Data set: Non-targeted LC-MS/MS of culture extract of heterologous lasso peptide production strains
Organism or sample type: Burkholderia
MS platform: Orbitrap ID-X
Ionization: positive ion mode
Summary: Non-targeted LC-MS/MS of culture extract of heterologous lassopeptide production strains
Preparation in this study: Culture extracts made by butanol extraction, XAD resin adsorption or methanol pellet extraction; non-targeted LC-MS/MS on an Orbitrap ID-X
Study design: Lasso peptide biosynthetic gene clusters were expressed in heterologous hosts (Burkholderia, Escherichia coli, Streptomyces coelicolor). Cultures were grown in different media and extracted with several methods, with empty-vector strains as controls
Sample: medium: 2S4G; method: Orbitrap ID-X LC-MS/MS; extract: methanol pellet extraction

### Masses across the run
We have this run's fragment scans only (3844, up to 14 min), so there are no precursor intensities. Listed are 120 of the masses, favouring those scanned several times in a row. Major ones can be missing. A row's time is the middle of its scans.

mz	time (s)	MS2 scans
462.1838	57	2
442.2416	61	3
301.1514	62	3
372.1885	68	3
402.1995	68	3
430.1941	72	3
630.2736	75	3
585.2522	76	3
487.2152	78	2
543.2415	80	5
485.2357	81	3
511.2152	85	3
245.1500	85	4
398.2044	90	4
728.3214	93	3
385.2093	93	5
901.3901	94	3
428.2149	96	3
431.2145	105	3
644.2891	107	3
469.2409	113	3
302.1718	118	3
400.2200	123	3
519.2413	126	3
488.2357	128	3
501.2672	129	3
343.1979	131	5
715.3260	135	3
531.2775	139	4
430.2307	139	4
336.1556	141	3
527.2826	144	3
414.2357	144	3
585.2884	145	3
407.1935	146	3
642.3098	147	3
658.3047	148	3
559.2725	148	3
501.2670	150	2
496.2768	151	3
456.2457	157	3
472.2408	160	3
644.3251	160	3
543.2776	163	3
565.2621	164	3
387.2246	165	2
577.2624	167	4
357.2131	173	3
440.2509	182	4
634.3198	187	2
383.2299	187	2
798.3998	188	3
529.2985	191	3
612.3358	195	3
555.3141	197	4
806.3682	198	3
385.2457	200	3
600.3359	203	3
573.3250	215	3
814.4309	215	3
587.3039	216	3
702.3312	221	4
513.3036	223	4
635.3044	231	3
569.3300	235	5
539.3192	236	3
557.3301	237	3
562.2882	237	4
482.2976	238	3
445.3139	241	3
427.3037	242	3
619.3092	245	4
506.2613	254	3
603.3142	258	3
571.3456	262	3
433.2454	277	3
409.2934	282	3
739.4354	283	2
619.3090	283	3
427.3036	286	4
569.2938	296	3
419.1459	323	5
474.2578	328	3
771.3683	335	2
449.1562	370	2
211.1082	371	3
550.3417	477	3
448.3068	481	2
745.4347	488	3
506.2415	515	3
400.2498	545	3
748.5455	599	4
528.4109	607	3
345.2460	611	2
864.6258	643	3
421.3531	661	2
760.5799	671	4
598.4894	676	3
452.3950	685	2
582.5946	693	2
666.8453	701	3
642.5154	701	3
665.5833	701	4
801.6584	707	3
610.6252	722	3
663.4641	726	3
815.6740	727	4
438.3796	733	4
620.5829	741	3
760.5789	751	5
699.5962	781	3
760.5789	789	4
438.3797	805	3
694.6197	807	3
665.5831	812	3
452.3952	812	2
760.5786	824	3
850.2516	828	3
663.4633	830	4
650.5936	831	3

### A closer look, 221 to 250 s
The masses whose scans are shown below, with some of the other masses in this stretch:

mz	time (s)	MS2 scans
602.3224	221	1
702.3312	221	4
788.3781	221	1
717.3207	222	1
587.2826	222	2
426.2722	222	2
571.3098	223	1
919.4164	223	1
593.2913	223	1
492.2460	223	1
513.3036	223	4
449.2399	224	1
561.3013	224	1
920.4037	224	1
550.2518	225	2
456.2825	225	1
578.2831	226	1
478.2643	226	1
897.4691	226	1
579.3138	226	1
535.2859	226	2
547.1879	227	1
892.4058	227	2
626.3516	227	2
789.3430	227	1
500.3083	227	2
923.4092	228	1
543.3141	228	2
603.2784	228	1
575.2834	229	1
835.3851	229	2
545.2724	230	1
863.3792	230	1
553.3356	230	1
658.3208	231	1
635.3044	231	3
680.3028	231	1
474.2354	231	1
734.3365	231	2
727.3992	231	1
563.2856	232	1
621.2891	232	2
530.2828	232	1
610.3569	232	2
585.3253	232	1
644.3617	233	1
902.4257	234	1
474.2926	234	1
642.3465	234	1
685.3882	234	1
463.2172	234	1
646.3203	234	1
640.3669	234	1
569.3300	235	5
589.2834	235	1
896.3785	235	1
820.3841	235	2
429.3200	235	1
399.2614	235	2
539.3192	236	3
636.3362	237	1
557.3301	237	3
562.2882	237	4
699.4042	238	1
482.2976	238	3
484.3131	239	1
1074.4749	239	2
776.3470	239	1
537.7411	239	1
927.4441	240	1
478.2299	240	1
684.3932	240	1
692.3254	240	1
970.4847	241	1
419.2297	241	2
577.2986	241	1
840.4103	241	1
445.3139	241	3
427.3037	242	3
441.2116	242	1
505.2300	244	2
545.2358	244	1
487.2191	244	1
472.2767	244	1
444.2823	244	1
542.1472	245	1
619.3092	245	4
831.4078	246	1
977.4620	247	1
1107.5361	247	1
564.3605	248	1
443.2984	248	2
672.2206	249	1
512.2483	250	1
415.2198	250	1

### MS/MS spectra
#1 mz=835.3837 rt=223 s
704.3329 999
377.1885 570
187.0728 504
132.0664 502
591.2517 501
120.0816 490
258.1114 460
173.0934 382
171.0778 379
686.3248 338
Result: Not annotated.

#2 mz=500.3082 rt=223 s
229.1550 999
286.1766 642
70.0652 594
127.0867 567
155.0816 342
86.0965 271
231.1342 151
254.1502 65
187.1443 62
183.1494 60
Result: Likely formula C23H41N5O7 ([M+H]+, ion C23H42N5O7+). Estimated probability 1.00.
Peak formulas, by exact mass: m/z 70.0652 C4H8N+ | m/z 86.0965 C5H12N+ | m/z 127.0867 C6H11N2O+ | m/z 155.0816 C7H11N2O2+ | m/z 183.1494 C10H19N2O+ | m/z 187.1443 C9H19N2O2+ | m/z 229.1550 C11H21N2O3+ | m/z 231.1342 C10H19N2O4+ | m/z 254.1502 C12H20N3O3+ | m/z 286.1766 C13H24N3O4+

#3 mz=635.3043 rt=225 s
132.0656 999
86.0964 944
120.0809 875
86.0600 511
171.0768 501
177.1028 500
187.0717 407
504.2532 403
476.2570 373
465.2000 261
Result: Ion formula probably C29H43N6O10+. This scan alone may not settle the call. Estimated probability 0.77.
Peak formulas, by exact mass: m/z 86.0600 C4H8NO+ | m/z 86.0964 C5H12N+ | m/z 120.0809 C8H10N+ | m/z 132.0656 C5H10NO3+ | m/z 171.0768 C7H11N2O3+ | m/z 177.1028 C10H13N2O+ | m/z 476.2570 C19H36N6O8+•
Candidates for C29H42N6O10 [M+H]+, with the chance of each: CC(=O)NC(CCC(N)=O)C(=O)NC(C)C(=O)NC(CC(=O)O)C(=O)NC(CC(C)C)C(=O)NC(Cc1ccccc1)C(=O)O: 0.14 | CC(=O)NC(CCC(N)=O)C(=O)NC(CC(C)C)C(=O)NC(CC(=O)O)C(=O)NC(C)C(=O)NC(Cc1ccccc1)C(=O)O: 0.06 | not listed: 0.80

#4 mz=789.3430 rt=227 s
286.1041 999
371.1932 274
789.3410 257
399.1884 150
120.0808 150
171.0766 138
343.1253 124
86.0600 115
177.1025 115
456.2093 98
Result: Fragments with one fitting formula: 171.0766 C7H11N2O3+, 120.0808 C8H10N+, 86.0600 C4H8NO+.

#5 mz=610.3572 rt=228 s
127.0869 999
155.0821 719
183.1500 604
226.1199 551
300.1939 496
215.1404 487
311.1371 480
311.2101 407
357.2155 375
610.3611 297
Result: Likely formula C28H47N7O8 ([M+H]+, ion C28H48N7O8+). Estimated probability 0.89. Likely class: Polypeptides.
Peak formulas, by exact mass: m/z 127.0869 C6H11N2O+ | m/z 155.0821 C7H11N2O2+ | m/z 183.1500 C10H19N2O+ | m/z 226.1199 C12H18O4+• | m/z 300.1939 C15H22N7+ | m/z 610.3611 precursor

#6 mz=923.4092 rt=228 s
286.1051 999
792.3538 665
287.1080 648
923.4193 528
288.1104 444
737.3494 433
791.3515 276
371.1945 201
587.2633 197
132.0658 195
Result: Fragments with one fitting formula: 132.0658 C5H10NO3+.

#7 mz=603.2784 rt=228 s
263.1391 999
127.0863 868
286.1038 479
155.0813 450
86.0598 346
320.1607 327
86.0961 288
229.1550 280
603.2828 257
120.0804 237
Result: Ion formula probably C28H39N6O9+. Estimated probability 0.83.
Peak formulas, by exact mass: m/z 86.0598 C4H8NO+ | m/z 86.0961 C5H12N+ | m/z 120.0804 C8H10N+ | m/z 127.0863 C6H11N2O+ | m/z 155.0813 C7H11N2O2+ | m/z 229.1550 C11H21N2O3+ | m/z 263.1391 C14H19N2O3+ | m/z 286.1038 C11H16N3O6+ | m/z 320.1607 C16H22N3O4+ | m/z 603.2828 precursor

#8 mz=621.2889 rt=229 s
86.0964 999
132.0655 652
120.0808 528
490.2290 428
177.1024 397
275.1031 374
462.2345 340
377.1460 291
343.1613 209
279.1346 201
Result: Likely formula C28H40N6O10 ([M+H]+, ion C28H41N6O10+). Estimated probability 1.00.
Peak formulas, by exact mass: m/z 86.0964 C5H12N+ | m/z 120.0808 C8H10N+ | m/z 132.0655 C5H10NO3+ | m/z 177.1024 C10H13N2O+ | m/z 377.1460 C17H21N4O6+ | m/z 490.2290 C23H32N5O7+

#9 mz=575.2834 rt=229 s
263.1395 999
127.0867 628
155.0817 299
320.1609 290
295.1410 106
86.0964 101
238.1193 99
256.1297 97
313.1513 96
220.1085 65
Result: Likely formula C27H38N6O8 ([M+H]+, ion C27H39N6O8+). Estimated probability 0.99.
Peak formulas, by exact mass: m/z 86.0964 C5H12N+ | m/z 127.0867 C6H11N2O+ | m/z 155.0817 C7H11N2O2+ | m/z 220.1085 C11H14N3O2+ | m/z 238.1193 C11H16N3O3+ | m/z 256.1297 C11H18N3O4+ | m/z 263.1395 C14H19N2O3+ | m/z 295.1410 C13H19N4O4+ | m/z 313.1513 C13H21N4O5+ | m/z 320.1609 C16H22N3O4+
Candidates for C27H38N6O8 [M+H]+, with the chance of each: CC(O)C(NC(=O)C1CCCN1C(=O)CN)C(=O)NCC(=O)N1CCCC1C(=O)NC(Cc1ccccc1)C(=O)O (in silico): 0.16 | not listed: 0.84

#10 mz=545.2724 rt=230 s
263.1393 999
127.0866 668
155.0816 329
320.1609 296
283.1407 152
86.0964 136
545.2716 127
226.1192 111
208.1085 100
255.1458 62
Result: Likely formula C26H36N6O7 ([M+H]+, ion C26H37N6O7+). Estimated probability 0.99.
Peak formulas, by exact mass: m/z 86.0964 C5H12N+ | m/z 127.0866 C6H11N2O+ | m/z 155.0816 C7H11N2O2+ | m/z 208.1085 C10H14N3O2+ | m/z 226.1192 C10H16N3O3+ | m/z 255.1458 C11H19N4O3+ | m/z 263.1393 C14H19N2O3+ | m/z 283.1407 C12H19N4O4+ | m/z 320.1609 C16H22N3O4+ | m/z 545.2716 precursor
Candidates for C26H36N6O7 [M+H]+, with the chance of each: CC(NC(=O)C1CCCN1C(=O)CN)C(=O)NCC(=O)N1CCCC1C(=O)NC(Cc1ccccc1)C(=O)O (in silico): 0.19 | not listed: 0.81

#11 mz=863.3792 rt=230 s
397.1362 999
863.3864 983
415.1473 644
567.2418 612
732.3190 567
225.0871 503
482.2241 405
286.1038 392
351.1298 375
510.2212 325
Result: No annotation.

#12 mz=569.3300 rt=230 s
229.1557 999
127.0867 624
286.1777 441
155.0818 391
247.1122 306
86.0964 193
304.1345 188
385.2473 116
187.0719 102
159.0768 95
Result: Ion formula probably C26H45N6O8+. This scan alone may not settle the call. Estimated probability 0.77.
Peak formulas, by exact mass: m/z 86.0964 C5H12N+ | m/z 127.0867 C6H11N2O+ | m/z 155.0818 C7H11N2O2+ | m/z 159.0768 C6H11N2O3+ | m/z 229.1557 C11H21N2O3+ | m/z 247.1122 C18H15O+ | m/z 304.1345 C20H18NO2+

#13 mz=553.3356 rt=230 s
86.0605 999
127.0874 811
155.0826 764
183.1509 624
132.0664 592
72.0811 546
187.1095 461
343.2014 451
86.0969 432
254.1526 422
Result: [M+H]+ of C26H44N6O7; a weak lead is CCC(C)C(NC(=O)C(N)CC(N)=O)C(=O)N1CCCC1C(=O)N1CCCC1C(=O)NC(CC(C)C)C(=O)O or something close to it. Estimated probability 0.52. Likely class: Polypeptides. This scan alone may not settle the call.
Peak formulas, by exact mass: m/z 72.0811 C4H10N+ | m/z 86.0605 C4H8NO+ | m/z 86.0969 C5H12N+ | m/z 127.0874 C6H11N2O+ | m/z 132.0664 C5H10NO3+ | m/z 187.1095 C11H13N3+• | m/z 254.1526 C15H18N4+• | m/z 343.2014 C20H27N2O3+
Candidates for C26H44N6O7 [M+H]+, with the chance of each: CCC(C)C(NC(=O)C(N)CC(N)=O)C(=O)N1CCCC1C(=O)N1CCCC1C(=O)NC(CC(C)C)C(=O)O: 0.28 | CCC(C)C(NC(=O)C1CCCN1C(=O)C1CCCN1C(=O)C(NC(=O)C(N)CC(N)=O)C(C)CC)C(=O)O (in silico): 0.08 | not listed: 0.64

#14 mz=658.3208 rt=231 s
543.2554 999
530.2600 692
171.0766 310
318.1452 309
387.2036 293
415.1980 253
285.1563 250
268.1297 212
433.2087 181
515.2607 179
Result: Likely formula C31H43N7O9 ([M+H]+, ion C31H44N7O9+). Estimated probability 0.99. Likely class: Polypeptides.
Peak formulas, by exact mass: m/z 171.0766 C7H11N2O3+ | m/z 285.1563 C12H21N4O4+ | m/z 387.2036 C20H27N4O4+ | m/z 433.2087 C21H29N4O6+ | m/z 515.2607 C25H35N6O6+ | m/z 530.2600 C26H36N5O7+ | m/z 543.2554 C26H35N6O7+

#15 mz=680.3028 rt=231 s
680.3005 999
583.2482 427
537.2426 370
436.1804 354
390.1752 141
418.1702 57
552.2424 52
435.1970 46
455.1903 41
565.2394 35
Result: Comes out with scan 14, and together they fit one molecule, C31H43N7O9, as [M+H]+ there and [M+Na]+ here. The ion is then C31H43N7NaO9+.
Peak formulas, by exact mass: m/z 418.1702 C17H25N5NaO6+ | m/z 537.2426 C25H34N6NaO6+ | m/z 583.2482 C26H36N6NaO8+ | m/z 680.3005 precursor

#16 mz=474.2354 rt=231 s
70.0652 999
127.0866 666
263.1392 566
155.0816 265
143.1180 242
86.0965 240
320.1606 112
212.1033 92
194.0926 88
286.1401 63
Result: Likely formula C23H31N5O6 ([M+H]+, ion C23H32N5O6+). Estimated probability 1.00. Likely class: Polypeptides.
Peak formulas, by exact mass: m/z 70.0652 C4H8N+ | m/z 86.0965 C5H12N+ | m/z 127.0866 C6H11N2O+ | m/z 143.1180 C7H15N2O+ | m/z 155.0816 C7H11N2O2+ | m/z 194.0926 C9H12N3O2+ | m/z 212.1033 C9H14N3O3+ | m/z 263.1392 C14H19N2O3+ | m/z 286.1401 C12H20N3O5+ | m/z 320.1606 C16H22N3O4+
Candidates for C23H31N5O6 [M+H]+, with the chance of each: NCC(=O)N1CCCC1C(=O)NCC(=O)N1CCCC1C(=O)NC(Cc1ccccc1)C(=O)O (in silico): 0.19 | not listed: 0.81

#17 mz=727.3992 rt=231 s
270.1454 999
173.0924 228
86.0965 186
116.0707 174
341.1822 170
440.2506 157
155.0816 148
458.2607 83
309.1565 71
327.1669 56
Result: Likely formula C32H54N8O11 ([M+H]+, ion C32H55N8O11+). This scan alone may not settle the call. Estimated probability 0.85.
Peak formulas, by exact mass: m/z 86.0965 C5H12N+ | m/z 116.0707 C5H10NO2+ | m/z 155.0816 C7H11N2O2+ | m/z 173.0924 C7H13N2O3+

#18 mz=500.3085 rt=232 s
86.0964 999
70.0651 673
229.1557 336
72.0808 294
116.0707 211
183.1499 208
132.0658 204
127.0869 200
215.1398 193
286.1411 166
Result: Ion formula probably C23H42N5O7+. Estimated probability 0.59.
Peak formulas, by exact mass: m/z 70.0651 C4H8N+ | m/z 72.0808 C4H10N+ | m/z 86.0964 C5H12N+ | m/z 116.0707 C5H10NO2+ | m/z 127.0869 C6H11N2O+ | m/z 132.0658 C5H10NO3+ | m/z 183.1499 C10H19N2O+ | m/z 215.1398 C10H19N2O3+ | m/z 229.1557 C11H21N2O3+ | m/z 286.1411 C14H22O6+•

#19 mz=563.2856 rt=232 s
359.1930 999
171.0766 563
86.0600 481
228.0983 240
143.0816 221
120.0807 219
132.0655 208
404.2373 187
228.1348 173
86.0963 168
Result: Fragments with one fitting formula: 171.0766 C7H11N2O3+, 143.0816 C6H11N2O2+, 132.0655 C5H10NO3+, 120.0807 C8H10N+, 86.0963 C5H12N+, 86.0600 C4H8NO+.

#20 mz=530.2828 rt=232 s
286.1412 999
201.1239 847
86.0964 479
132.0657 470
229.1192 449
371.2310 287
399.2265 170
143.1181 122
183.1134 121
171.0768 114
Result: Ion formula probably C23H40N5O9+. Estimated probability 0.66.
Peak formulas, by exact mass: m/z 86.0964 C5H12N+ | m/z 132.0657 C5H10NO3+ | m/z 143.1181 C7H15N2O+ | m/z 171.0768 C7H11N2O3+ | m/z 183.1134 C9H15N2O2+ | m/z 201.1239 C9H17N2O3+ | m/z 229.1192 C10H17N2O4+ | m/z 286.1412 C14H22O6+•
Candidates for C23H39N5O9 [M+H]+, with the chance of each: CCC(C)C(N)C(=O)NC(CC(=O)O)C(=O)NC(CC(C)C)C(=O)NCC(=O)N1CC(O)CC1C(=O)O (in silico): 0.15 | not listed: 0.85

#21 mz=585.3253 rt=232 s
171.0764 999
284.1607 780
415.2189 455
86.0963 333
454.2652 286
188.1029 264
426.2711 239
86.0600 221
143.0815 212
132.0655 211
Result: Likely formula C26H44N6O9 ([M+H]+, ion C26H45N6O9+). Estimated probability 0.99. Likely class: Carboxylic acids and derivatives.
Peak formulas, by exact mass: m/z 86.0600 C4H8NO+ | m/z 86.0963 C5H12N+ | m/z 132.0655 C5H10NO3+ | m/z 143.0815 C6H11N2O2+ | m/z 171.0764 C7H11N2O3+ | m/z 188.1029 C7H14N3O3+ | m/z 284.1607 C13H22N3O4+ | m/z 415.2189 C18H31N4O7+ | m/z 454.2652 C21H36N5O6+

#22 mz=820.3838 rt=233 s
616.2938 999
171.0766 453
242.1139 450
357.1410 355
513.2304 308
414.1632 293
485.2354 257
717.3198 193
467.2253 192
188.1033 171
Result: Fragments with one fitting formula: 171.0766 C7H11N2O3+.

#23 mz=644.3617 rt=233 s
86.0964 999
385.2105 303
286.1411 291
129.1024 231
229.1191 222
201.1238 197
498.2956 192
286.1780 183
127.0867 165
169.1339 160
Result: Likely formula C28H49N7O10 ([M+H]+, ion C28H50N7O10+). Estimated probability 0.88.
Peak formulas, by exact mass: m/z 86.0964 C5H12N+ | m/z 127.0867 C6H11N2O+ | m/z 129.1024 C6H13N2O+ | m/z 169.1339 C9H17N2O+ | m/z 201.1238 C9H17N2O3+ | m/z 286.1411 C13H16N7O+ | m/z 286.1780 C14H20N7+ | m/z 385.2105 C19H31NO7+•

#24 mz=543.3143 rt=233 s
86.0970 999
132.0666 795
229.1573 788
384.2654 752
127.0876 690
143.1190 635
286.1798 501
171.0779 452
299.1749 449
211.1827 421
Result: Likely formula C24H42N6O8 ([M+H]+, ion C24H43N6O8+). Estimated probability 0.92. Likely class: Carboxylic acids and derivatives. This scan alone may not settle the call.
Peak formulas, by exact mass: m/z 86.0970 C5H12N+ | m/z 127.0876 C6H11N2O+ | m/z 229.1573 C14H19N3+• | m/z 286.1798 C18H24NO2+ | m/z 384.2654 C23H34N3O2+

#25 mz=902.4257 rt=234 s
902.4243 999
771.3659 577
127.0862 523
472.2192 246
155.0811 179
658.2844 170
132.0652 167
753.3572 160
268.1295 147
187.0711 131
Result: Fragments with one fitting formula: 132.0652 C5H10NO3+.

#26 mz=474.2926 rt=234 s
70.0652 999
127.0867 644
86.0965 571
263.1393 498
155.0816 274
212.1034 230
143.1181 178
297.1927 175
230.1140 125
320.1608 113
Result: Ion formula probably C21H40N5O7+. Estimated probability 0.63.
Peak formulas, by exact mass: m/z 70.0652 C4H8N+ | m/z 86.0965 C5H12N+ | m/z 127.0867 C6H11N2O+ | m/z 143.1181 C7H15N2O+ | m/z 155.0816 C7H11N2O2+ | m/z 212.1034 C9H14N3O3+ | m/z 230.1140 C9H16N3O4+ | m/z 297.1927 C14H25N4O3+ | m/z 320.1608 C18H24O5+•

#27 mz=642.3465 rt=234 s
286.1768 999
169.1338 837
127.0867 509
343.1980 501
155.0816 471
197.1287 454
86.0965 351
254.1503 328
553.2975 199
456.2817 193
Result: Likely formula C28H47N7O10 ([M+H]+, ion C28H48N7O10+). Estimated probability 0.78.
Peak formulas, by exact mass: m/z 86.0965 C5H12N+ | m/z 127.0867 C6H11N2O+ | m/z 155.0816 C7H11N2O2+ | m/z 169.1338 C9H17N2O+ | m/z 197.1287 C10H17N2O2+ | m/z 254.1503 C12H20N3O3+ | m/z 343.1980 C15H27N4O5+ | m/z 553.2975 C25H41N6O8+
Candidates for C28H47N7O10 [M+H]+, with the chance of each: CCC(C)C(N)C(=O)NC(CC(=O)O)C(=O)NC(CCC(N)=O)C(=O)N1CCCC1C(=O)NC(C(=O)NC(C)C(=O)O)C(C)C (in silico): 0.11 | CCCC(NC(=O)C1CCCN1C(=O)C(CCC(=O)O)NC(=O)CNC(=O)C(N)C(C)CC)C(=O)NC(CCC(N)=O)C(=O)O (in silico): 0.04 | not listed: 0.85

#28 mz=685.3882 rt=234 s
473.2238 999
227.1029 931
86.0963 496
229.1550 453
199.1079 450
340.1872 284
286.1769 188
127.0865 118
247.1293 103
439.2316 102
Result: Ion formula probably C30H53N8O10+. Estimated probability 0.59.
Peak formulas, by exact mass: m/z 86.0963 C5H12N+ | m/z 127.0865 C6H11N2O+ | m/z 199.1079 C9H15N2O3+ | m/z 227.1029 C10H15N2O4+ | m/z 229.1550 C11H21N2O3+ | m/z 473.2238 C20H33N4O9+

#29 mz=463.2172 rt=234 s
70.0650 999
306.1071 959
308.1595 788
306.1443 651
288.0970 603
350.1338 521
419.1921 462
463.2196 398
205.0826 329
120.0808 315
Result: Fragments with one fitting formula: 120.0808 C8H10N+, 70.0650 C4H8N+.

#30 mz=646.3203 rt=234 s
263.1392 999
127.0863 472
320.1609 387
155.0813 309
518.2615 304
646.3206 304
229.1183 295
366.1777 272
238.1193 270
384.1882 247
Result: Likely formula C30H43N7O9 ([M+H]+, ion C30H44N7O9+). Estimated probability 0.95. Likely class: Polypeptides.
Peak formulas, by exact mass: m/z 127.0863 C6H11N2O+ | m/z 155.0813 C7H11N2O2+ | m/z 229.1183 C10H17N2O4+ | m/z 238.1193 C11H16N3O3+ | m/z 263.1392 C14H19N2O3+ | m/z 366.1777 C16H24N5O5+ | m/z 384.1882 C16H26N5O6+ | m/z 518.2615 C25H36N5O7+ | m/z 646.3206 precursor
Candidates for C30H43N7O9 [M+H]+, with the chance of each: CC(N)C(=O)NCC(=O)N1CCCC1C(=O)NC(C(=O)NCC(=O)N1CCCC1C(=O)NC(Cc1ccccc1)C(=O)O)C(C)O (in silico): 0.11 | not listed: 0.89

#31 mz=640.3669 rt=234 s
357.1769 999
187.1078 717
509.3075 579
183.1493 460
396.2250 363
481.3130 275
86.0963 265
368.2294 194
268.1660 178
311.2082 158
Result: Likely formula C29H49N7O9 ([M+H]+, ion C29H50N7O9+). This scan alone may not settle the call. Estimated probability 0.74.
Peak formulas, by exact mass: m/z 86.0963 C5H12N+ | m/z 183.1493 C10H19N2O+ | m/z 187.1078 C8H15N2O3+ | m/z 268.1660 C13H22N3O3+ | m/z 311.2082 C15H27N4O3+ | m/z 357.1769 C15H25N4O6+ | m/z 396.2250 C18H30N5O5+ | m/z 509.3075 C24H41N6O6+

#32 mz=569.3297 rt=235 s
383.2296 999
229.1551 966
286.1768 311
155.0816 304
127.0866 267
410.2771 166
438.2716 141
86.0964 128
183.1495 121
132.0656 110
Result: Likely formula C26H44N6O8 ([M+H]+, ion C26H45N6O8+). This scan alone may not settle the call. Estimated probability 0.86.
Peak formulas, by exact mass: m/z 86.0964 C5H12N+ | m/z 127.0866 C6H11N2O+ | m/z 132.0656 C5H10NO3+ | m/z 155.0816 C7H11N2O2+ | m/z 183.1495 C10H19N2O+ | m/z 229.1551 C11H21N2O3+ | m/z 286.1768 C13H24N3O4+ | m/z 383.2296 C18H31N4O5+ | m/z 410.2771 C20H36N5O4+ | m/z 438.2716 C21H36N5O5+

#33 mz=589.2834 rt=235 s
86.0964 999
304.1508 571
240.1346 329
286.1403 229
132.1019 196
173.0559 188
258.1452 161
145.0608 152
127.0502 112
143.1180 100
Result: Likely formula C24H40N6O11 ([M+H]+, ion C24H41N6O11+). Estimated probability 0.97.
Peak formulas, by exact mass: m/z 86.0964 C5H12N+ | m/z 127.0502 C5H7N2O2+ | m/z 132.1019 C6H14NO2+ | m/z 143.1180 C7H15N2O+ | m/z 145.0608 C5H9N2O3+ | m/z 173.0559 C6H9N2O4+ | m/z 240.1346 C11H18N3O3+ | m/z 258.1452 C11H20N3O4+ | m/z 286.1403 C12H20N3O5+ | m/z 304.1508 C12H22N3O6+

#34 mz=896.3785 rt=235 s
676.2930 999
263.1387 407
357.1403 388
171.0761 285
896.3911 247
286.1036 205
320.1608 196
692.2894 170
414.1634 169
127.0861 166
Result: Fragments with one fitting formula: 171.0761 C7H11N2O3+.

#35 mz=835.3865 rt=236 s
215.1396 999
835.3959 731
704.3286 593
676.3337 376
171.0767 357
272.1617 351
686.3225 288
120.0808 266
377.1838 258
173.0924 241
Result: Fragments with one fitting formula: 173.0924 C7H13N2O3+, 171.0767 C7H11N2O3+, 120.0808 C8H10N+.

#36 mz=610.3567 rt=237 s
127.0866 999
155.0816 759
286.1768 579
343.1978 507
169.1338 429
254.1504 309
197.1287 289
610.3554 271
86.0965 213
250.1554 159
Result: Likely formula C28H47N7O8 ([M+H]+, ion C28H48N7O8+). Estimated probability 0.93. Likely class: Polypeptides.
Peak formulas, by exact mass: m/z 86.0965 C5H12N+ | m/z 127.0866 C6H11N2O+ | m/z 155.0816 C7H11N2O2+ | m/z 169.1338 C9H17N2O+ | m/z 197.1287 C10H17N2O2+ | m/z 250.1554 C13H20N3O2+ | m/z 254.1504 C12H20N3O3+ | m/z 343.1978 C15H27N4O5+ | m/z 610.3554 precursor

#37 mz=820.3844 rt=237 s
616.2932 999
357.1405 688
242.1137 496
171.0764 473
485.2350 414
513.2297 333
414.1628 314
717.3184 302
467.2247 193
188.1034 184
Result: Fragments with one fitting formula: 171.0764 C7H11N2O3+.

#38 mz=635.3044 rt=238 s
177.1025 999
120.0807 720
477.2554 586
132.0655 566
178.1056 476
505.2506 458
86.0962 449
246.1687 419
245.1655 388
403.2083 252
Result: Ion formula probably C29H43N6O10+. Estimated probability 0.59.
Peak formulas, by exact mass: m/z 86.0962 C5H12N+ | m/z 120.0807 C8H10N+ | m/z 132.0655 C5H10NO3+ | m/z 177.1025 C10H13N2O+ | m/z 245.1655 C15H21N2O+ | m/z 477.2554 C20H37N4O9+ | m/z 505.2506 C21H37N4O10+

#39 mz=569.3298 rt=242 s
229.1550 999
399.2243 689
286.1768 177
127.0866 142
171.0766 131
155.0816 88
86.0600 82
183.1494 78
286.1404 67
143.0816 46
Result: Likely formula C26H44N6O8 ([M+H]+, ion C26H45N6O8+). Estimated probability 0.96.
Peak formulas, by exact mass: m/z 86.0600 C4H8NO+ | m/z 127.0866 C6H11N2O+ | m/z 143.0816 C6H11N2O2+ | m/z 155.0816 C7H11N2O2+ | m/z 171.0766 C7H11N2O3+ | m/z 183.1494 C10H19N2O+ | m/z 229.1550 C11H21N2O3+ | m/z 286.1404 C12H20N3O5+ | m/z 286.1768 C13H24N3O4+ | m/z 399.2243 C18H31N4O6+

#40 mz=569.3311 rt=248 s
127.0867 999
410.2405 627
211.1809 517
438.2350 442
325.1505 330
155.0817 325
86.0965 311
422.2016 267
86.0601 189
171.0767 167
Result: Likely formula C26H44N6O8 ([M+H]+, ion C26H45N6O8+). This scan alone may not settle the call. Estimated probability 0.88.
Peak formulas, by exact mass: m/z 86.0601 C4H8NO+ | m/z 86.0965 C5H12N+ | m/z 127.0867 C6H11N2O+ | m/z 155.0817 C7H11N2O2+ | m/z 171.0767 C7H11N2O3+ | m/z 211.1809 C12H23N2O+ | m/z 325.1505 C14H21N4O5+ | m/z 410.2405 C19H32N5O5+ | m/z 438.2350 C20H32N5O6+

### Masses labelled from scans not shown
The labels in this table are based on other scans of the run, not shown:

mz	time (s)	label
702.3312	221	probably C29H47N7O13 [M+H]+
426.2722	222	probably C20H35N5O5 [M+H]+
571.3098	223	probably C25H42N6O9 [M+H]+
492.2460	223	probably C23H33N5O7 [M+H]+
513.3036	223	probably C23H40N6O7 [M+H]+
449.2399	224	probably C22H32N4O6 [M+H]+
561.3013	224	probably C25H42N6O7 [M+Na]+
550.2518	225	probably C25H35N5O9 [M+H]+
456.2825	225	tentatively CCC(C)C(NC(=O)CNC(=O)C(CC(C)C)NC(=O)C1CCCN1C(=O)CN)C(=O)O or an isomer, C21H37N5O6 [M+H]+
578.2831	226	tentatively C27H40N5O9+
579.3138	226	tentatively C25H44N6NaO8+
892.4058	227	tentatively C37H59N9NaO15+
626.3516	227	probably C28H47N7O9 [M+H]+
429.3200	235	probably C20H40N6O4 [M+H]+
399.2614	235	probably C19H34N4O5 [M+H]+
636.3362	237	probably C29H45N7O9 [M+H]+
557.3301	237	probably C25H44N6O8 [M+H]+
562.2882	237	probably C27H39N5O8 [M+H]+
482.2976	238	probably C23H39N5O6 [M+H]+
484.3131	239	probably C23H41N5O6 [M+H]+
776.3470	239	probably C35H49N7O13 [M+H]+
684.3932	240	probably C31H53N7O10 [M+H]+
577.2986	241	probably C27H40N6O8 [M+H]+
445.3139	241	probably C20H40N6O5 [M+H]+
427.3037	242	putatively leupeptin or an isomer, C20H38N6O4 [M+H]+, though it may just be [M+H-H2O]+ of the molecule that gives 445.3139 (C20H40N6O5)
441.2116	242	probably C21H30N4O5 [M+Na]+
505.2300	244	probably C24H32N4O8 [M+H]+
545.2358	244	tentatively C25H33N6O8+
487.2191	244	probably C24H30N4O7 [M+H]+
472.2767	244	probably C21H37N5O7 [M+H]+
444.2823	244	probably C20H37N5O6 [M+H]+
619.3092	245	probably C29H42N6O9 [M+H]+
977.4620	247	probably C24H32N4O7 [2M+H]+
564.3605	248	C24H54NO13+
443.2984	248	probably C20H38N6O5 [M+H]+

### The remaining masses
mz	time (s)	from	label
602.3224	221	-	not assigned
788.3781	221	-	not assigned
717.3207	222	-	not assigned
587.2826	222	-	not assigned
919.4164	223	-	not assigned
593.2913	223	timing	probably [M+Na]+ of the molecule that gives 571.3098 (C25H42N6O9)
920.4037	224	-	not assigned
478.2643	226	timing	probably [M+Na]+ of the molecule that gives 456.2825 (C21H37N5O6)
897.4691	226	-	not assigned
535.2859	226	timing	probably [M+Na]+ of the molecule that gives 513.3036 (C23H40N6O7)
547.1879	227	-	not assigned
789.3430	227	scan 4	not assigned
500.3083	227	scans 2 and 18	probably C23H41N5O7 [M+H]+
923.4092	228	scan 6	not assigned
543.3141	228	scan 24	probably C24H42N6O8 [M+H]+
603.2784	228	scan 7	tentatively C28H39N6O9+
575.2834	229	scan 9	probably C27H38N6O8 [M+H]+
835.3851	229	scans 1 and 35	not assigned
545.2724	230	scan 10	probably C26H36N6O7 [M+H]+
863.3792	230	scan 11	not assigned
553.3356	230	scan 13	tentatively CCC(C)C(NC(=O)C(N)CC(N)=O)C(=O)N1CCCC1C(=O)N1CCCC1C(=O)NC(CC(C)C)C(=O)O or an isomer, C26H44N6O7 [M+H]+
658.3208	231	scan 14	probably C31H43N7O9 [M+H]+
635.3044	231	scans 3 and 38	tentatively C29H43N6O10+
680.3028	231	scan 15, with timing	probably C31H43N7O9 [M+Na]+, though it may just be [M+K]+ of the molecule that gives 642.3465 (C28H47N7O10)
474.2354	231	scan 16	probably C23H31N5O6 [M+H]+
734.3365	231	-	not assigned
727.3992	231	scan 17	probably C32H54N8O11 [M+H]+
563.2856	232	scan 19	not assigned
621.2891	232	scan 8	probably C28H40N6O10 [M+H]+
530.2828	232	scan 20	tentatively C23H40N5O9+
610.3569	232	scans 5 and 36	probably C28H47N7O8 [M+H]+
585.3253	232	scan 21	probably C26H44N6O9 [M+H]+
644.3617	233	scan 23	probably C28H49N7O10 [M+H]+
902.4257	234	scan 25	not assigned
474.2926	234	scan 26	tentatively C21H40N5O7+
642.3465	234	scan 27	probably C28H47N7O10 [M+H]+
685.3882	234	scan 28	tentatively C30H53N8O10+
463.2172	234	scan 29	not assigned
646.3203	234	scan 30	probably C30H43N7O9 [M+H]+
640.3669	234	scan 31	probably C29H49N7O9 [M+H]+
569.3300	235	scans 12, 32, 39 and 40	probably C26H44N6O8 [M+H]+
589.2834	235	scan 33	probably C24H40N6O11 [M+H]+
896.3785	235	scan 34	not assigned
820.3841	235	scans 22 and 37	not assigned
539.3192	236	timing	probably [M+H-H2O]+ of the molecule that gives 557.3301 (C25H44N6O8)
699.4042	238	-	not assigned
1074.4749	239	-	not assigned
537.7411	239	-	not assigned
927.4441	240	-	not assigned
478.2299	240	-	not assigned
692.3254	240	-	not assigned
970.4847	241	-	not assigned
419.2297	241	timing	probably [M+H]+ of the molecule that gives 441.2116 (C21H30N4O5)
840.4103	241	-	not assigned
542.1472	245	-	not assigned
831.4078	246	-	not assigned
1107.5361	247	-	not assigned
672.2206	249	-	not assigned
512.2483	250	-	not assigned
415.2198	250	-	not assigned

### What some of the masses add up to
- At 223 s, 2 masses probably come from one molecule, C25H42N6O9: 571.3098 [M+H]+ and 593.2913 [M+Na]+.
- At 223 s, 2 masses probably come from one molecule, C23H40N6O7: 513.3036 [M+H]+ and 535.2859 [M+Na]+.
- At 225 s, 2 masses probably come from one molecule, tentatively CCC(C)C(NC(=O)CNC(=O)C(CC(C)C)NC(=O)C1CCCN1C(=O)CN)C(=O)O or an isomer (C21H37N5O6): 456.2825 [M+H]+ and 478.2643 [M+Na]+.
- At 237 s, 2 masses probably come from one molecule, C25H44N6O8: 557.3301 [M+H]+ and 539.3192 [M+H-H2O]+.
- At 242 s, 2 masses probably come from one molecule, C21H30N4O5: 441.2116 [M+Na]+ and 419.2297 [M+H]+.